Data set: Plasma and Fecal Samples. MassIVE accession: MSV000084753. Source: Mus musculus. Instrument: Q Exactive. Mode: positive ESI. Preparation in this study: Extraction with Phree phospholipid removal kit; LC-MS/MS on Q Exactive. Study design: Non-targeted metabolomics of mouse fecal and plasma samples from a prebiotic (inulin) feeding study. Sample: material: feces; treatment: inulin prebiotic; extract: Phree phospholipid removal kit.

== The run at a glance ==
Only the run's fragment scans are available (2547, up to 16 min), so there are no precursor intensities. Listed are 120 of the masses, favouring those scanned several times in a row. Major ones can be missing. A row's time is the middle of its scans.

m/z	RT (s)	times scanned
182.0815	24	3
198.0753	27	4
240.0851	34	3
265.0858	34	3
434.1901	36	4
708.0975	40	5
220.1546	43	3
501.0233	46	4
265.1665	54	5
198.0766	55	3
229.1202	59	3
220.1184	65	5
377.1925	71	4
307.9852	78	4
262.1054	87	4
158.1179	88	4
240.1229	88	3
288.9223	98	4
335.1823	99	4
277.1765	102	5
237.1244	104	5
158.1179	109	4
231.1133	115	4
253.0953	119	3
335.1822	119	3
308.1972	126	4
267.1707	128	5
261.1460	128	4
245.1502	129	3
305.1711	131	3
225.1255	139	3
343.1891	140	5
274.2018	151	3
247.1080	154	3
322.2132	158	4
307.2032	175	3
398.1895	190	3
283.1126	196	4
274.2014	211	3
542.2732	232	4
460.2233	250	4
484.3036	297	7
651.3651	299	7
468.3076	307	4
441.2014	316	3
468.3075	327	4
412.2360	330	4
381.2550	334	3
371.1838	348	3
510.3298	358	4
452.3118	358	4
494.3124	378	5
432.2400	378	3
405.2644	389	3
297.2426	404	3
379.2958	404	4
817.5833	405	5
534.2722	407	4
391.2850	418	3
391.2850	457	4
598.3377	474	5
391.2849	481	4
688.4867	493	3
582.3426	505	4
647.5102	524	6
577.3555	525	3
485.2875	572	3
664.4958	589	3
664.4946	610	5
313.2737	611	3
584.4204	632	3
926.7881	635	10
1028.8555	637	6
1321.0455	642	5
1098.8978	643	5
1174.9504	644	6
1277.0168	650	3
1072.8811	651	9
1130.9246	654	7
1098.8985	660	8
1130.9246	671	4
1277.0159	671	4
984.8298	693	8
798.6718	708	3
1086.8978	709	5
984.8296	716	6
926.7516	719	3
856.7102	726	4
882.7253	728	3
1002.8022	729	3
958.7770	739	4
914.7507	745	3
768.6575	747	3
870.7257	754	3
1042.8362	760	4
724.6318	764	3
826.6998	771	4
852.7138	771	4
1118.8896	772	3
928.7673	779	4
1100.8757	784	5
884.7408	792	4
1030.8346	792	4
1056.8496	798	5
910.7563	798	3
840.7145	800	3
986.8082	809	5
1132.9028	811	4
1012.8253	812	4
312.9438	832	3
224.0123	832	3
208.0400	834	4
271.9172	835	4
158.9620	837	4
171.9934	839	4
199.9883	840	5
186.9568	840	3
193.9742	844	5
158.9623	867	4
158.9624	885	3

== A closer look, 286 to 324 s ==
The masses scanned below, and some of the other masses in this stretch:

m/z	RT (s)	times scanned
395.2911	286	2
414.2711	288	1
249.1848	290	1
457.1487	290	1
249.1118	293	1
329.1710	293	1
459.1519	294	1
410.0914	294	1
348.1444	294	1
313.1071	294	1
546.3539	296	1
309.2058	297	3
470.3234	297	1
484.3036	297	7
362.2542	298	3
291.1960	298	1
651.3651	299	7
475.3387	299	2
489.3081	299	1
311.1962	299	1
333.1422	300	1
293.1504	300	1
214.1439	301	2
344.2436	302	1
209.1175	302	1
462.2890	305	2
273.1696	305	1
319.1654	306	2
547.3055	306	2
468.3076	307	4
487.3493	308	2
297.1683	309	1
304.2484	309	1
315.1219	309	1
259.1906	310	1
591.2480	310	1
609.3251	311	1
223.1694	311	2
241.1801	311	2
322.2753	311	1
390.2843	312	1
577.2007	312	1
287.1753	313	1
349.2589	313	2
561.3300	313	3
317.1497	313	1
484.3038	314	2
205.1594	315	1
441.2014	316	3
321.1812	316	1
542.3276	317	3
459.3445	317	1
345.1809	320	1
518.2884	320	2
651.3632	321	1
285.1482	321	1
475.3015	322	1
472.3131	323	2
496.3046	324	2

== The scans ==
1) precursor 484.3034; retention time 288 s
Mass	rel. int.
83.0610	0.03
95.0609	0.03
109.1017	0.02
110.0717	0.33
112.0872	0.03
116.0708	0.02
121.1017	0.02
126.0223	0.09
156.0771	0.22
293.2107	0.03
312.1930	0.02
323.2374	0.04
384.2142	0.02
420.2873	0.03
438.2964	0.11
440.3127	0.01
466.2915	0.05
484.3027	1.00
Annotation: Formula only (level 4): C24H41N3O7, [M+H]+.

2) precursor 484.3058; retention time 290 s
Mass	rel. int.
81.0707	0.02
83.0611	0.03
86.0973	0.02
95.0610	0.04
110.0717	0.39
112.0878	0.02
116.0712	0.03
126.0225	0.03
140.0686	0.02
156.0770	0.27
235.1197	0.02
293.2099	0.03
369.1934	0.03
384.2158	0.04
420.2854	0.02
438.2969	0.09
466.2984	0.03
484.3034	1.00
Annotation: Fragments with one fitting formula: 156.0770 C6H10N3O2+, 116.0712 C5H10NO2+, 95.0610 C5H7N2+, 83.0611 C4H7N2+.

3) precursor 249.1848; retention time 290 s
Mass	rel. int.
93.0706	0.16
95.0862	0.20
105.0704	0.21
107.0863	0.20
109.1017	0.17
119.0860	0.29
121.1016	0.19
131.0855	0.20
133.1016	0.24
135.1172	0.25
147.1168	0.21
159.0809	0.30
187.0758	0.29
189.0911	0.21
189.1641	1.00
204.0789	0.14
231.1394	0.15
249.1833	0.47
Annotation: Precursor loses C2H4O2 to 189.1641. C16H25O2+; most likely C16H24O2 as [M+H]+. No structure assigned. (p = 0.75)

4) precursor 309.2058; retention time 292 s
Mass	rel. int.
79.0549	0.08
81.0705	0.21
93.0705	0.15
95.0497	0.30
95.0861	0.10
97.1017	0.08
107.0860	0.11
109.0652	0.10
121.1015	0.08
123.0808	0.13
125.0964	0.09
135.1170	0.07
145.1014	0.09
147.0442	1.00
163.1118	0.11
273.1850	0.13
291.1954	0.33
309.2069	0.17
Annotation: Ion formula C18H29O4+; adduct and structure open. (p = 1.00)

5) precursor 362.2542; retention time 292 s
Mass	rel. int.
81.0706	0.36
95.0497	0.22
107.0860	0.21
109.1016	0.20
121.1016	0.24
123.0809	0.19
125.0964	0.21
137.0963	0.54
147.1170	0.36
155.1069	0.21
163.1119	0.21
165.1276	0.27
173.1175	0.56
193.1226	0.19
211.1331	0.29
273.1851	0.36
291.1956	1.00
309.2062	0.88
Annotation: Ion formula C18H36NO6+; adduct and structure open. (p = 1.00)

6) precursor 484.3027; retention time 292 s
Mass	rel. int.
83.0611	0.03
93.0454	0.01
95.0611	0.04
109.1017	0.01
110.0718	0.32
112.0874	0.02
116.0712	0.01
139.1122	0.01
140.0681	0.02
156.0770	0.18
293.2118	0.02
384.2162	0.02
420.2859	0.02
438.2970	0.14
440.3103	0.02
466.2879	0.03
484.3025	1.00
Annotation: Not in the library, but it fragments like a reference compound (CCCCCCCCCCCC(=O)NC(Cc1c[nH]cn1)C(=O)O) offset by +146.0579 = +C6H10O4. Likely C24H41N3O7, observed as [M+H]+. The formula is firmer than the structure.

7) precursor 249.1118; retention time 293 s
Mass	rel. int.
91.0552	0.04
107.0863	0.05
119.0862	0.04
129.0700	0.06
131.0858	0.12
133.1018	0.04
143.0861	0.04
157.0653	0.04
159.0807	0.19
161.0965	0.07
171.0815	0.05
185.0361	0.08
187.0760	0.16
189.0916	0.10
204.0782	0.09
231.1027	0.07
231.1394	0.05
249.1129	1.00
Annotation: Level 4: C14H17O4+.

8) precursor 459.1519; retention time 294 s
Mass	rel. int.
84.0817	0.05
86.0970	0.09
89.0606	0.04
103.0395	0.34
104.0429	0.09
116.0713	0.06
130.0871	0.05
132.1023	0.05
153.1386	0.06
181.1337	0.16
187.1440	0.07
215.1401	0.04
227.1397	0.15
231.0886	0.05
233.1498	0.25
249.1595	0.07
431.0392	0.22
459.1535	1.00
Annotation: Fragments with one fitting formula: 153.1386 C9H17N2+, 132.1023 C6H14NO2+, 116.0713 C5H10NO2+, 103.0395 C4H7O3+, 86.0970 C5H12N+.

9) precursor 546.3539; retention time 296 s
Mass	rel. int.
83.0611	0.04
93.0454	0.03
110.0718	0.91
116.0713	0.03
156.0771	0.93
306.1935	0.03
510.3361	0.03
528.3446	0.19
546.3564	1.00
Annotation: C30H48N3O6+; most likely C30H47N3O6 as [M+H]+. No structure assigned. (p = 0.99). Class: Steroids and steroid derivatives.
Structure candidates for C30H47N3O6 [M+H]+, most likely first: His-CA, CC(CCC(=O)NC(Cc1cnc[nH]1)C(=O)O)C1CCC2C3C(O)CC4CC(O)CCC4(C)C3CC(O)C12C 14%; His-bMCA, CC(CCC(=O)NC(Cc1cnc[nH]1)C(=O)O)C1CCC2C3C(O)C(O)C4CC(O)CCC4(C)C3CCC12C (in silico) 8%; none of these 78%

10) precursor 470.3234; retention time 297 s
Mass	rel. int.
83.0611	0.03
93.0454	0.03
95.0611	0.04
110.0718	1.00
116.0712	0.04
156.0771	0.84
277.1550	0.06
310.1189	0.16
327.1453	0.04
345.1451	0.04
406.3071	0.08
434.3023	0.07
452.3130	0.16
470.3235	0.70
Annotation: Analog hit: His-bMCA | CC(CCC(=O)NC(Cc1c[nH]cn1)C(=O)O)C1CCC2C3C(O)C(O)C4CC(O)CCC4(C)C3CCC12C | [M+H]+ | delta -76.0313 | -C6H4. Formula C24H43N3O6, [M+H]+. The scaffold is a hypothesis.

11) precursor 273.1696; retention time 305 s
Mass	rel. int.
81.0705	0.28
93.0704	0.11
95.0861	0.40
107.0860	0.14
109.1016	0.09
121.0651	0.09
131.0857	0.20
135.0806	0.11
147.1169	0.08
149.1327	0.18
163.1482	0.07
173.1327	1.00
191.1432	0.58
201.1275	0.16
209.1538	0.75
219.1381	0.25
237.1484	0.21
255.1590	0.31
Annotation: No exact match. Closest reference: Hydroxysebacic acid, O=C(O)CCCCCCC(O)CC(=O)O ([M+H]+ 219.1227), shifted by +54.0470 (+C4H6). Ion C14H25O5+, neutral C14H24O5. Treat the relationship as a lead only.

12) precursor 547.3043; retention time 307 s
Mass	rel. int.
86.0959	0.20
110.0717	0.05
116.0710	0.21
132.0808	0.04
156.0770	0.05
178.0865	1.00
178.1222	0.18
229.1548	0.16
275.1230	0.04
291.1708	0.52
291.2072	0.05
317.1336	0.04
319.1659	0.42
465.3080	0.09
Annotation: Fragments with one fitting formula: 116.0710 C5H10NO2+, 86.0959 C5H12N+.

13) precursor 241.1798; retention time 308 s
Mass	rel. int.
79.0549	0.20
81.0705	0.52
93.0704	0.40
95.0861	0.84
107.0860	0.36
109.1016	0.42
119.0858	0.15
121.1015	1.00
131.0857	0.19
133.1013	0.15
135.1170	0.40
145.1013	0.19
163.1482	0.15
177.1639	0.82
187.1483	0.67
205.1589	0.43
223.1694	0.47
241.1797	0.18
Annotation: Ion formula C14H25O3+; adduct and structure open. (p = 1.00)

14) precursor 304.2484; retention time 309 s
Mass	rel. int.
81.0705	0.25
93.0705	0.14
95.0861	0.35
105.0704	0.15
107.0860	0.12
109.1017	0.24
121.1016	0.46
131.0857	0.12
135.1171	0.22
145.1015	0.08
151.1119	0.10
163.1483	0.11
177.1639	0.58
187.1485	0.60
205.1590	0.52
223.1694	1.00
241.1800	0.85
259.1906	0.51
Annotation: Precursor loses C2H7N to 259.1906. Best ion formula, uncertain: C16H34NO4+. (p = 0.70)

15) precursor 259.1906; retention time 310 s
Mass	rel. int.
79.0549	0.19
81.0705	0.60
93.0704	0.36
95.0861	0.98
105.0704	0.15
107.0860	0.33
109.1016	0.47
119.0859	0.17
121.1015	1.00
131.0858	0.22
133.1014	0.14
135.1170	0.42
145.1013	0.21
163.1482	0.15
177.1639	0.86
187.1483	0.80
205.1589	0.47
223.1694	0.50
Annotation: Ion formula C14H27O4+; adduct and structure open. (p = 1.00)

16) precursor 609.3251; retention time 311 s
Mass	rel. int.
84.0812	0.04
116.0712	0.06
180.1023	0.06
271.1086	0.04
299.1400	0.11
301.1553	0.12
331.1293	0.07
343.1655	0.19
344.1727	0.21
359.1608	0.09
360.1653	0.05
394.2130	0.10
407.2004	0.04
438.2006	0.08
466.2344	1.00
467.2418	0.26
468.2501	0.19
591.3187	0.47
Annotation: C33H45N4O7+; most likely C33H44N4O7 as [M+H]+. No structure assigned. (p = 0.97) Class: Tetrapyrroles and derivatives.

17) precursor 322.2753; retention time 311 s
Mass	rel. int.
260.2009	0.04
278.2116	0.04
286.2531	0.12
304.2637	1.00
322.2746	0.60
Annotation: C20H36NO2+; most likely C20H35NO2 as [M+H]+. No structure assigned. (p = 0.86).
Structure candidates for C20H35NO2 [M+H]+, most likely first: CCC(O)C(C)=CCC(C)C=C1CN2CCCCC2C(C)(O)C1 12%; none of these 88%

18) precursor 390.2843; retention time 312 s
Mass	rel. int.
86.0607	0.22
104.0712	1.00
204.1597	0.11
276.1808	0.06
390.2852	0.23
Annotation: Best ion formula, uncertain: C20H40NO6+. Another ion of the same compound would help confirm this. (p = 0.55)

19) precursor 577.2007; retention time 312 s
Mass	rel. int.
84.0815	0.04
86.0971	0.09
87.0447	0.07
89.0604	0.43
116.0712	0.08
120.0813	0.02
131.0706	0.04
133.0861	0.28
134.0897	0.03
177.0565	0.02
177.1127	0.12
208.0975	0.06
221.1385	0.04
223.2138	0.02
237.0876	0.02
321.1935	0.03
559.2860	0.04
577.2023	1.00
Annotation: Fragments with one fitting formula: 131.0706 C6H11O3+, 116.0712 C5H10NO2+, 89.0604 C4H9O2+, 87.0447 C4H7O2+, 86.0971 C5H12N+.

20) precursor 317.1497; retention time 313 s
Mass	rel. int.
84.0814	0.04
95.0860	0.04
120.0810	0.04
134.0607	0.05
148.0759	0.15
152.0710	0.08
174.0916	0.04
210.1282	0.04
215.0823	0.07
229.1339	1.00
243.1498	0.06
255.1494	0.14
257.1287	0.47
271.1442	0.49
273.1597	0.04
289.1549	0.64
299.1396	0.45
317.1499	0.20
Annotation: C17H21N2O4+; most likely C17H20N2O4 as [M+H]+. No structure assigned. (p = 0.84). Class: Tetrapyrroles and derivatives.
Structure candidates for C17H20N2O4 [M+H]+, most likely first: CCC1=C(C)C(=O)NC1=Cc1[nH]c(C=O)c(CCC(=O)O)c1C (in silico) 11%; CCC1=C(C)C(=Cc2[nH]c(C=O)c(CCC(=O)O)c2C)NC1=O (in silico) 5%; none of these 84%

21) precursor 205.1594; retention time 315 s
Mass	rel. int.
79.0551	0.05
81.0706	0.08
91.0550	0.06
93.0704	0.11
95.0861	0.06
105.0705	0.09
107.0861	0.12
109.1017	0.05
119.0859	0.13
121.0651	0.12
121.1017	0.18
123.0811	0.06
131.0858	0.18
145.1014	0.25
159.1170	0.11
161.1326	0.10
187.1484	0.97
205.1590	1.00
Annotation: Ion formula C14H21O+; adduct and structure open. (p = 1.00)

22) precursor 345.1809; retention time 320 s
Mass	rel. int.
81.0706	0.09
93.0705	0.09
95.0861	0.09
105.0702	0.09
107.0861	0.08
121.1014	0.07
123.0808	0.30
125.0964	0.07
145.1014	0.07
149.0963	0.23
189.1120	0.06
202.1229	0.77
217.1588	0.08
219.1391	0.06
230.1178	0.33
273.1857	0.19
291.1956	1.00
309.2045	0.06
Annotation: Best ion formula, uncertain: C19H25N2O4+. The call may need more than this one scan. (p = 0.61).
Structure candidates for C19H24N2O4 [M+H]+, most likely first: CC(C)C(NC(=O)C=Cc1ccccc1)C(=O)N1CCCC1C(=O)O 9%; O=C(O)C1CCCN1C(=O)C1CCCN1C(=O)CCc1ccccc1 (in silico) 4%; none of these 87%

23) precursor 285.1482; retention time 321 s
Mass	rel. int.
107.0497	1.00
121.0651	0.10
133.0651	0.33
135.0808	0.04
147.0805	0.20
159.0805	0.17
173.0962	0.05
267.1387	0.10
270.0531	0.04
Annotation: C18H22O4, seen as [M+H-H2O]+. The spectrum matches Enterodiol, C(c1cccc(O)c1)C(CO)C(CO)Cc1cccc(O)c1 (MSI level 2). Class: Dibenzylbutane lignans.

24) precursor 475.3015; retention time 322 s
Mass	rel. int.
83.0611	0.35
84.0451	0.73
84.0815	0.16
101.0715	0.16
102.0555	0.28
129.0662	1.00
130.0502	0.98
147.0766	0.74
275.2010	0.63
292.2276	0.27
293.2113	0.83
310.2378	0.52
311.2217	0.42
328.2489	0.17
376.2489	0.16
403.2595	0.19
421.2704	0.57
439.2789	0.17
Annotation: Precursor loses 3 H2O to 421.2704. Best ion formula, uncertain: C23H43N2O8+. (p = 0.70) Class: Carboxylic acids and derivatives.

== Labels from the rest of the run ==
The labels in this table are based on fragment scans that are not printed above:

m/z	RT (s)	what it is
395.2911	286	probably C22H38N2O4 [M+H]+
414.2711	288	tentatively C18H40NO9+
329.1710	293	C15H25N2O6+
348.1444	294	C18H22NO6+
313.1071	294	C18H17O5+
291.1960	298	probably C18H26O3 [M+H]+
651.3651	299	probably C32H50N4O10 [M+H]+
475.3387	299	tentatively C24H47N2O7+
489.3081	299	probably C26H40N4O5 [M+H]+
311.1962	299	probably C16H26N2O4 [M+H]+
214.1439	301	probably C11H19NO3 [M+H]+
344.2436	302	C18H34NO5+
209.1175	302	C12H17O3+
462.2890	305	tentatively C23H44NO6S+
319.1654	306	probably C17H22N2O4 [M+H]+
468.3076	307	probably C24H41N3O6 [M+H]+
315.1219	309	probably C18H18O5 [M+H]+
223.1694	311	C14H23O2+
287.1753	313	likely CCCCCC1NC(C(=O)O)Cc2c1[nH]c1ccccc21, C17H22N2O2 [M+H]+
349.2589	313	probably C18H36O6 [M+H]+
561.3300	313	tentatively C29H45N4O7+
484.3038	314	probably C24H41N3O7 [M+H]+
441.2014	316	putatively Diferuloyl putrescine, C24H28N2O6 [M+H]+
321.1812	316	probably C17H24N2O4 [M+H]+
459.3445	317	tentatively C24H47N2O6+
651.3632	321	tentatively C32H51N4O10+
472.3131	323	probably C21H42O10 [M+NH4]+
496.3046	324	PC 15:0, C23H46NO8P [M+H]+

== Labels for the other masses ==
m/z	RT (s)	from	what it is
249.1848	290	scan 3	probably C16H24O2 [M+H]+
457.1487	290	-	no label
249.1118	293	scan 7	C14H17O4+
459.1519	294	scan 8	no label
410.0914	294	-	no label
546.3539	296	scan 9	probably C30H47N3O6 [M+H]+
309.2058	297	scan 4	C18H29O4+
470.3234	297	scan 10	probably C24H43N3O6 [M+H]+
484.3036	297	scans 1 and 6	probably C24H41N3O7 [M+H]+
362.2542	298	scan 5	C18H36NO6+
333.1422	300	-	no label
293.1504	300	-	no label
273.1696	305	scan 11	probably C14H24O5 [M+H]+
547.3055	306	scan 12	no label
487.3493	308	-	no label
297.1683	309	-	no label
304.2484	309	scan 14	tentatively C16H34NO4+
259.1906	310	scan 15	C14H27O4+
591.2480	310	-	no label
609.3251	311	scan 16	probably C33H44N4O7 [M+H]+
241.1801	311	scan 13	C14H25O3+
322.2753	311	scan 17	probably C20H35NO2 [M+H]+
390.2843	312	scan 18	tentatively C20H40NO6+
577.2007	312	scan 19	no label
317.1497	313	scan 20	probably C17H20N2O4 [M+H]+
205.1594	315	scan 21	C14H21O+
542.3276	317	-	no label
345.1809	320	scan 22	tentatively C19H25N2O4+
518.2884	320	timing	probably [M+Na]+ of the molecule that gives 496.3046 (PC 15:0)
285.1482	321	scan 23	putatively Enterodiol, C18H22O4 [M+H-H2O]+
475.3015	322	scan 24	tentatively C23H43N2O8+

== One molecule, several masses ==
- At 324 s, 2 masses probably come from one molecule, PC 15:0 (C23H46NO8P): 496.3046 [M+H]+ and 518.2884 [M+Na]+.